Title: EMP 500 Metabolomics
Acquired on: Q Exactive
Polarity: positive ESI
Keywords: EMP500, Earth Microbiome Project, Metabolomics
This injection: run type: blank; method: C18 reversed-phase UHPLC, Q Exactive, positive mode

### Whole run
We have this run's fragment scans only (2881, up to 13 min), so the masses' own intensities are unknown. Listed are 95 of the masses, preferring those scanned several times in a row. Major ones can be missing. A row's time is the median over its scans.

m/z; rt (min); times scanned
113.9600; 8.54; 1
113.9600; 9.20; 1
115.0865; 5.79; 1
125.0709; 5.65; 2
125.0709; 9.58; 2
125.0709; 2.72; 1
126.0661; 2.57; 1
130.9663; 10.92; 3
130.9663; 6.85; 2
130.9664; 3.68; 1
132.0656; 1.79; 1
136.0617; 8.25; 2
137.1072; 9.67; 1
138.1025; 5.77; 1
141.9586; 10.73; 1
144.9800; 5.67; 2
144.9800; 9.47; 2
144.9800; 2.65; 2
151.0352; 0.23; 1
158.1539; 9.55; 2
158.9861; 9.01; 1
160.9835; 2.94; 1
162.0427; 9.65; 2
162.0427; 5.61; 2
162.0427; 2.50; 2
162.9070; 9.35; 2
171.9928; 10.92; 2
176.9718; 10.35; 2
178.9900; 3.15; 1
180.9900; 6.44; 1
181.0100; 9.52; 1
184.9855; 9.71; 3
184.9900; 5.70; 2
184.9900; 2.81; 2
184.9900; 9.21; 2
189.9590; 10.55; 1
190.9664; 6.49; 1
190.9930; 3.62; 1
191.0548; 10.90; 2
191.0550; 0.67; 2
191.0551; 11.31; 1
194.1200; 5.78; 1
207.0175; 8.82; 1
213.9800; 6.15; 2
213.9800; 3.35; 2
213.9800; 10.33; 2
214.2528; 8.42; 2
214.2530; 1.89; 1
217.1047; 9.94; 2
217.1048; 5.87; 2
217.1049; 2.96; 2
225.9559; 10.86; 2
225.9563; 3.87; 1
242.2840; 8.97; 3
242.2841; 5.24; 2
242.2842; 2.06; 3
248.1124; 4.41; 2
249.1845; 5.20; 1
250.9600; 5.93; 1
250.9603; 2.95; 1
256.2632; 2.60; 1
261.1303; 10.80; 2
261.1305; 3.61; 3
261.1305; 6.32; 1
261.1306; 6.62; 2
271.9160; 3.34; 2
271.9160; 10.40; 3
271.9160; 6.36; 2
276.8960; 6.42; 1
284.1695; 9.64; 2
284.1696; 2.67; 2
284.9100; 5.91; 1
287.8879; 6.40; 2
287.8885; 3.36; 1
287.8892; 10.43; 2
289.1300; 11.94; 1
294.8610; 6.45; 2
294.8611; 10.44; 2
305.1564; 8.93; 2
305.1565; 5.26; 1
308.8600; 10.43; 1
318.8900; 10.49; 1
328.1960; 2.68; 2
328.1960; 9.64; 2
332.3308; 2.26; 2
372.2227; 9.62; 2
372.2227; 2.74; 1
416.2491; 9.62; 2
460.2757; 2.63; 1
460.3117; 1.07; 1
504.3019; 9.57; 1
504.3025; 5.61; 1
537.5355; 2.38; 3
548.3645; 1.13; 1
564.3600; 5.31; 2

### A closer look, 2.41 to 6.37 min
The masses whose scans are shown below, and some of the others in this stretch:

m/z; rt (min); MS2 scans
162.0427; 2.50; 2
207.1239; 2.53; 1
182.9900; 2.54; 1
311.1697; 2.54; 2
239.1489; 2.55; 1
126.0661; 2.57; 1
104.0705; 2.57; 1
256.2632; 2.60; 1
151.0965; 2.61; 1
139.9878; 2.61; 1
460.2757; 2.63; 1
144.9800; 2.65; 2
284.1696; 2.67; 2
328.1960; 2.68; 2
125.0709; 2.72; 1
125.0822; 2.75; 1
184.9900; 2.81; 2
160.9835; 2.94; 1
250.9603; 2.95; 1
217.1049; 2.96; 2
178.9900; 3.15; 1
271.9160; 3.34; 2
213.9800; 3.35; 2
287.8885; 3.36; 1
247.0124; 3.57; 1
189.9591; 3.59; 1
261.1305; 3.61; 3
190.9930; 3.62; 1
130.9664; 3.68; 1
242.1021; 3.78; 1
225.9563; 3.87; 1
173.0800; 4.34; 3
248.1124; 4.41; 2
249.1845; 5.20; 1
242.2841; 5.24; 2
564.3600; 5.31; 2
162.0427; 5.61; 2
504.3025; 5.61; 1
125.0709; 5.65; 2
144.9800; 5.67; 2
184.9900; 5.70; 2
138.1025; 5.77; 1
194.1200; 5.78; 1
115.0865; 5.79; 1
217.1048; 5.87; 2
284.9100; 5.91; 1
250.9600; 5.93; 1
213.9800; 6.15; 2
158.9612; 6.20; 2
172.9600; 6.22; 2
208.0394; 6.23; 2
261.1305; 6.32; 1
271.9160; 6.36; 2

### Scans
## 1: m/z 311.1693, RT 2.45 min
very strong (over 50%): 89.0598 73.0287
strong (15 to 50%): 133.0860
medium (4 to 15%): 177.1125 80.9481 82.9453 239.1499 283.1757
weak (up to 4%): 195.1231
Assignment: Likely O=COCCOCCOCCOCCOCCOCCO (C13H26O8, [M+H]+). Estimated probability 0.71. Likely class: Carboxylic acids and derivatives.
Annotated peaks: m/z 283.1757 C12H27O7+ (CO lost) | m/z 239.1499 C10H23O6+ (C3H4O2 lost) | m/z 177.1125 C8H17O4+ (piece *CCOCCOCCOCCO) | m/z 89.0598 C4H9O2+ (piece *CCOCCO) | m/z 73.0287 C3H5O2+
Structure candidates for C13H26O8 [M+H]+, most likely first: 0.71 O=COCCOCCOCCOCCOCCOCCO | 0.03 O=C(O)CCOCCOCCOCCOCCOCCO | 0.26 none of these

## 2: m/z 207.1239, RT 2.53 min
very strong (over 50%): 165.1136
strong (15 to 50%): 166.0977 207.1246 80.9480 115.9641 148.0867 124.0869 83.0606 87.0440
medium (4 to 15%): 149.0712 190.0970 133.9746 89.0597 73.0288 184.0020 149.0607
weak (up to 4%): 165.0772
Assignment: The ion is C10H15N4O+. Estimated probability 1.00.
Annotated peaks: m/z 207.1246 C10H15N4O+ (precursor) | m/z 190.0970 C10H12N3O+ (NH3 lost) | m/z 166.0977 C8H12N3O+ (C2H3N lost) | m/z 165.1136 C8H13N4+ (C2H2O lost) | m/z 149.0712 C8H9N2O+ (C2H6N2 lost) | m/z 148.0867 C8H10N3+ (C2H5NO lost) | m/z 124.0869 C6H10N3+ (C4H5NO lost) | m/z 83.0606 C4H7N2+

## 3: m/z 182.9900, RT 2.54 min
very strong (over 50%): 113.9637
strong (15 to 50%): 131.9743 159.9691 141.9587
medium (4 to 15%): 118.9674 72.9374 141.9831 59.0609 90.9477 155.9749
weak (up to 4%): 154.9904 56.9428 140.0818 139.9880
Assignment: Reads as inorganic or metal-containing ion. Estimated probability 0.80.

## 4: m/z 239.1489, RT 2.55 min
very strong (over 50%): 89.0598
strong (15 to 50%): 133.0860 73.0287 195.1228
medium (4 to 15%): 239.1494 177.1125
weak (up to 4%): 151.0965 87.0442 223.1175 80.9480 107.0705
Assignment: The ion is C10H23O6+. Estimated probability 1.00. Likely class: Organooxygen compounds. Possibly formed in the source.
Annotated peaks: m/z 239.1494 C10H23O6+ (precursor) | m/z 195.1228 C8H19O5+ (C2H4O lost) | m/z 177.1125 C8H17O4+ (C2H6O2 lost) | m/z 89.0598 C4H9O2+ | m/z 73.0287 C3H5O2+

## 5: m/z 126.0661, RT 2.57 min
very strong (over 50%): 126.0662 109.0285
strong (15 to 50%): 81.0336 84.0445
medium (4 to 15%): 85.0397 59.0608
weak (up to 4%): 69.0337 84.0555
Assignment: Likely formula C5H7N3O ([M+H]+, ion C5H8N3O+).

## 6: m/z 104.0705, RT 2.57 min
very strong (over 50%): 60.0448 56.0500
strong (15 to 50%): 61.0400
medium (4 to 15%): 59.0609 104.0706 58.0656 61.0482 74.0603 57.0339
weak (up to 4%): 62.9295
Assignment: Likely formula C4H9NO2 ([M+H]+, ion C4H10NO2+). Estimated probability 0.78.
Annotated peaks: m/z 104.0706 C4H10NO2+ (precursor) | m/z 74.0603 C3H8NO+ (CH2O lost) | m/z 60.0448 C2H6NO+ (C2H4O lost) | m/z 58.0656 C3H8N+ (CH2O2 lost) | m/z 57.0339 C3H5O+ (CH5NO lost) | m/z 56.0500 C3H6N+ (CH4O2 lost)

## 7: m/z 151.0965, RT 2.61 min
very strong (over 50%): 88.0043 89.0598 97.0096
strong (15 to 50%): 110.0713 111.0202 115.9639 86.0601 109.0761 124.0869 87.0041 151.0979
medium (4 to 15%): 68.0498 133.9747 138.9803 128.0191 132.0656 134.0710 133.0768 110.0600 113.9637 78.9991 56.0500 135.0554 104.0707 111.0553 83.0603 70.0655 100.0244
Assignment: Best ion formula, uncertain: C6H15O4+. Some main peaks are unassigned, so the spectrum may be mixed.

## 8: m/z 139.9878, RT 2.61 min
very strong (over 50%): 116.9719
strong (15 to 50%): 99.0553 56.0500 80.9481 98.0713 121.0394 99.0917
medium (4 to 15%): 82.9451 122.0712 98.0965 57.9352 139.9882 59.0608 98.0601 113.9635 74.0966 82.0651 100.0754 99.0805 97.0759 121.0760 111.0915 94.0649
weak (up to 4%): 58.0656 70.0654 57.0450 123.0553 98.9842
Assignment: Likely nickel adduct ion: NiC4H6N2+. Estimated probability 0.60.

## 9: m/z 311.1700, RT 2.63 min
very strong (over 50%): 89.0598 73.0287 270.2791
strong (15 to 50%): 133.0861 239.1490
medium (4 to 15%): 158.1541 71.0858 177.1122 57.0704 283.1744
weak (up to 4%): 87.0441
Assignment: [M+H]+ of C13H26O8; a weak lead is O=COCCOCCOCCOCCOCCOCCO or something close to it. Estimated probability 0.52.
Annotated peaks: m/z 283.1744 C12H27O7+ (CO lost) | m/z 239.1490 C10H23O6+ (C3H4O2 lost) | m/z 177.1122 C8H17O4+ | m/z 89.0598 C4H9O2+ | m/z 73.0287 C3H5O2+ | m/z 71.0858 C5H11+ | m/z 57.0704 C4H9+
Structure candidates for C13H26O8 [M+H]+, most likely first: 0.38 O=COCCOCCOCCOCCOCCOCCO | 0.04 O=C(O)CCOCCOCCOCCOCCOCCO | 0.58 none of these

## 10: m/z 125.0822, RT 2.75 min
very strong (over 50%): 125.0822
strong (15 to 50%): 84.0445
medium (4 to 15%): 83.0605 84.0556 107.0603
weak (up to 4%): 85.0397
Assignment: The ion is C5H9N4+.

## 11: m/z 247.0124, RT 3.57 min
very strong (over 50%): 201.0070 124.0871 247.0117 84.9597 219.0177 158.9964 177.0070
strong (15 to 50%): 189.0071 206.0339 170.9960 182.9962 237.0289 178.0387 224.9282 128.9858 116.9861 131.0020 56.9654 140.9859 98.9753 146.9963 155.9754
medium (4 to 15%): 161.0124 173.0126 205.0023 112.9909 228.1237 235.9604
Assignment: Reads as metal adduct ion. Estimated probability 0.87.

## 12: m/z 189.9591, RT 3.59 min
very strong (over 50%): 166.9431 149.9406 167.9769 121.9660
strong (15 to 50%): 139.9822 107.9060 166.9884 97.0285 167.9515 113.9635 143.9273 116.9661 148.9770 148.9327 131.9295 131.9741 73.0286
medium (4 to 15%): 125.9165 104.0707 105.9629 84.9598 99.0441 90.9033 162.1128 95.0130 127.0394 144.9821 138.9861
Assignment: Reads as inorganic or metal-containing ion. Estimated probability 0.80.

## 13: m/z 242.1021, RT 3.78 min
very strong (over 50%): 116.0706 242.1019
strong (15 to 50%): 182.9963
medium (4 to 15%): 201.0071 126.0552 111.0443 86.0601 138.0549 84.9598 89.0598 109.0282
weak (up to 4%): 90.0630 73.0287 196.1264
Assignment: Best ion formula, uncertain: C11H16NO5+. Estimated probability 0.69.
Annotated peaks: m/z 242.1019 C11H16NO5+ (precursor) | m/z 138.0549 C7H8NO2+ | m/z 126.0552 C6H8NO2+ | m/z 116.0706 C5H10NO2+ | m/z 111.0443 C6H7O2+ | m/z 109.0282 C6H5O2+ | m/z 89.0598 C4H9O2+ | m/z 86.0601 C4H8NO+

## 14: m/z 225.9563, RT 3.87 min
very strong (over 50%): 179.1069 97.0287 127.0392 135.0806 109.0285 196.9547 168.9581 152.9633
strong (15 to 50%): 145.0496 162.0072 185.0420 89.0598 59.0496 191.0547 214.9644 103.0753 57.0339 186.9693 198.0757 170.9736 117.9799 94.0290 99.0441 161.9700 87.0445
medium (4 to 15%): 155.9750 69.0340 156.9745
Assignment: No annotation.

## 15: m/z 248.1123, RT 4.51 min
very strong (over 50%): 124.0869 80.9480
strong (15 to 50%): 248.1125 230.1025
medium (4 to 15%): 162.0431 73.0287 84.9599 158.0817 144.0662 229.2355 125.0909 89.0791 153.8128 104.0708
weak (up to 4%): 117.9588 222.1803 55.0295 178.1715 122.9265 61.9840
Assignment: Best ion formula, uncertain: C10H18NO6+. This ion alone may not settle the call.

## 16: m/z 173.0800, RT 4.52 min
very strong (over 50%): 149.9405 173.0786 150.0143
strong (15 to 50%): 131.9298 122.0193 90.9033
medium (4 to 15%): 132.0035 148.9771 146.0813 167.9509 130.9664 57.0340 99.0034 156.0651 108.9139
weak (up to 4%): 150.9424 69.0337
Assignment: By mass alone: 57.0340 C3H5O+.

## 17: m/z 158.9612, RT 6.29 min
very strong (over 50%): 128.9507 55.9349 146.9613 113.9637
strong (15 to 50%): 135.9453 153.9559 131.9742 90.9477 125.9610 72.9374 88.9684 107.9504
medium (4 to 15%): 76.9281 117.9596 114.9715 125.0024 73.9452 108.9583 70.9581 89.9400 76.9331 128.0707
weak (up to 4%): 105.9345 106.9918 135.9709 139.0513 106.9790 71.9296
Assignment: Reads as inorganic or metal-containing ion. Estimated probability 0.80.

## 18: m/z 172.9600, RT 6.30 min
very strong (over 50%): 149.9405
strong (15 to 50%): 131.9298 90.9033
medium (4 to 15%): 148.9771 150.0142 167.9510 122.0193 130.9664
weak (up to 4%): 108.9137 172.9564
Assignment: Reads as inorganic or metal-containing ion. Estimated probability 0.80.

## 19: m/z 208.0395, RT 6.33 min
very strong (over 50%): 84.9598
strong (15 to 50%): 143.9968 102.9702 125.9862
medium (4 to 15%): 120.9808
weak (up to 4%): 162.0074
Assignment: Likely calcium adduct ion: CaC7H10N3O2+. Estimated probability 0.80.

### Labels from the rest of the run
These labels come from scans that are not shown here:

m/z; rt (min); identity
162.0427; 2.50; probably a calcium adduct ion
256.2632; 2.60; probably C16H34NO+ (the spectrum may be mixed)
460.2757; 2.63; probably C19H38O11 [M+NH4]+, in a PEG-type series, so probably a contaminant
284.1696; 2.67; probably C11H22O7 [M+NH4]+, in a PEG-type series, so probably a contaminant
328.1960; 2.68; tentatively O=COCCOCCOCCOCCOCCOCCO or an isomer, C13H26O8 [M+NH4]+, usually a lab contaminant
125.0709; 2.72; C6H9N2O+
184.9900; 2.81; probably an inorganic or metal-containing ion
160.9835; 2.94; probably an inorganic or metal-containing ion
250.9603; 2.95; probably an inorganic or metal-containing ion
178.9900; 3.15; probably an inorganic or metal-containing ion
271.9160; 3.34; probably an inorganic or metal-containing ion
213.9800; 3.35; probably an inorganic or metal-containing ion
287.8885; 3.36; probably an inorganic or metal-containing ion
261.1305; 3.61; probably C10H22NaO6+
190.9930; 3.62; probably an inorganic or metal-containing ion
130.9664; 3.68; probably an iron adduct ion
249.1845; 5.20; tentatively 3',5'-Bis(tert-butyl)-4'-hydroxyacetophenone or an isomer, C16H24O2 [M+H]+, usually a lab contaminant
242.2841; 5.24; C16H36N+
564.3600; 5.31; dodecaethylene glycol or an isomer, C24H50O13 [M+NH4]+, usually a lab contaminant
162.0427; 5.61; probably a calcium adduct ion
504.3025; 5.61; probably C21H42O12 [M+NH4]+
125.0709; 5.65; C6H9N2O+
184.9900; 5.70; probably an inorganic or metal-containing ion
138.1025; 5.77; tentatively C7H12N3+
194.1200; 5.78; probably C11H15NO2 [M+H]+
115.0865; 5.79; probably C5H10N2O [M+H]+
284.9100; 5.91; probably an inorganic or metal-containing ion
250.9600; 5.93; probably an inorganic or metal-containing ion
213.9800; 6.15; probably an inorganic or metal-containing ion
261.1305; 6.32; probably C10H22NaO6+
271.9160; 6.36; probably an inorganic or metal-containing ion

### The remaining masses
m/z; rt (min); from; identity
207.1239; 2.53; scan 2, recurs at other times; C10H15N4O+ (perhaps background, or a peak's tail)
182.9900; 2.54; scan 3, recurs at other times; probably an inorganic or metal-containing ion (perhaps background, or a peak's tail)
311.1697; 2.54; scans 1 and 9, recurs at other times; likely O=COCCOCCOCCOCCOCCOCCO, C13H26O8 [M+H]+, usually a lab contaminant (perhaps background, or a peak's tail)
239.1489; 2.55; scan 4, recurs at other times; C10H23O6+ (perhaps background, or a peak's tail)
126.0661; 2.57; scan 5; probably C5H7N3O [M+H]+
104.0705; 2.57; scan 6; probably C4H9NO2 [M+H]+
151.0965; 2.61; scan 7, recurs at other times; tentatively C6H15O4+ (the spectrum may be mixed) (perhaps background, or a peak's tail)
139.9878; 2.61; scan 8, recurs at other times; probably a nickel adduct ion (perhaps background, or a peak's tail)
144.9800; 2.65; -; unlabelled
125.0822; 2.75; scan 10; probably C5H9N4+
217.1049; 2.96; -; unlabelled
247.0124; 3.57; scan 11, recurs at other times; probably a metal adduct ion (perhaps background, or a peak's tail)
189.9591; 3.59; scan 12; probably an inorganic or metal-containing ion
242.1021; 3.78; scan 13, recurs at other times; tentatively C11H16NO5+ (perhaps background, or a peak's tail)
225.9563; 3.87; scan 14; unlabelled
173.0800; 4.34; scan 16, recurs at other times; unlabelled (perhaps background, or a peak's tail)
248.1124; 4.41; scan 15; tentatively C10H18NO6+
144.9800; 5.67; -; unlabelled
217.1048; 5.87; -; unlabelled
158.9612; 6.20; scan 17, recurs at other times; probably an inorganic or metal-containing ion (perhaps background, or a peak's tail)
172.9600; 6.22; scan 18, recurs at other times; probably an inorganic or metal-containing ion (perhaps background, or a peak's tail)
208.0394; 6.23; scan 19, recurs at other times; probably a calcium adduct ion (perhaps background, or a peak's tail)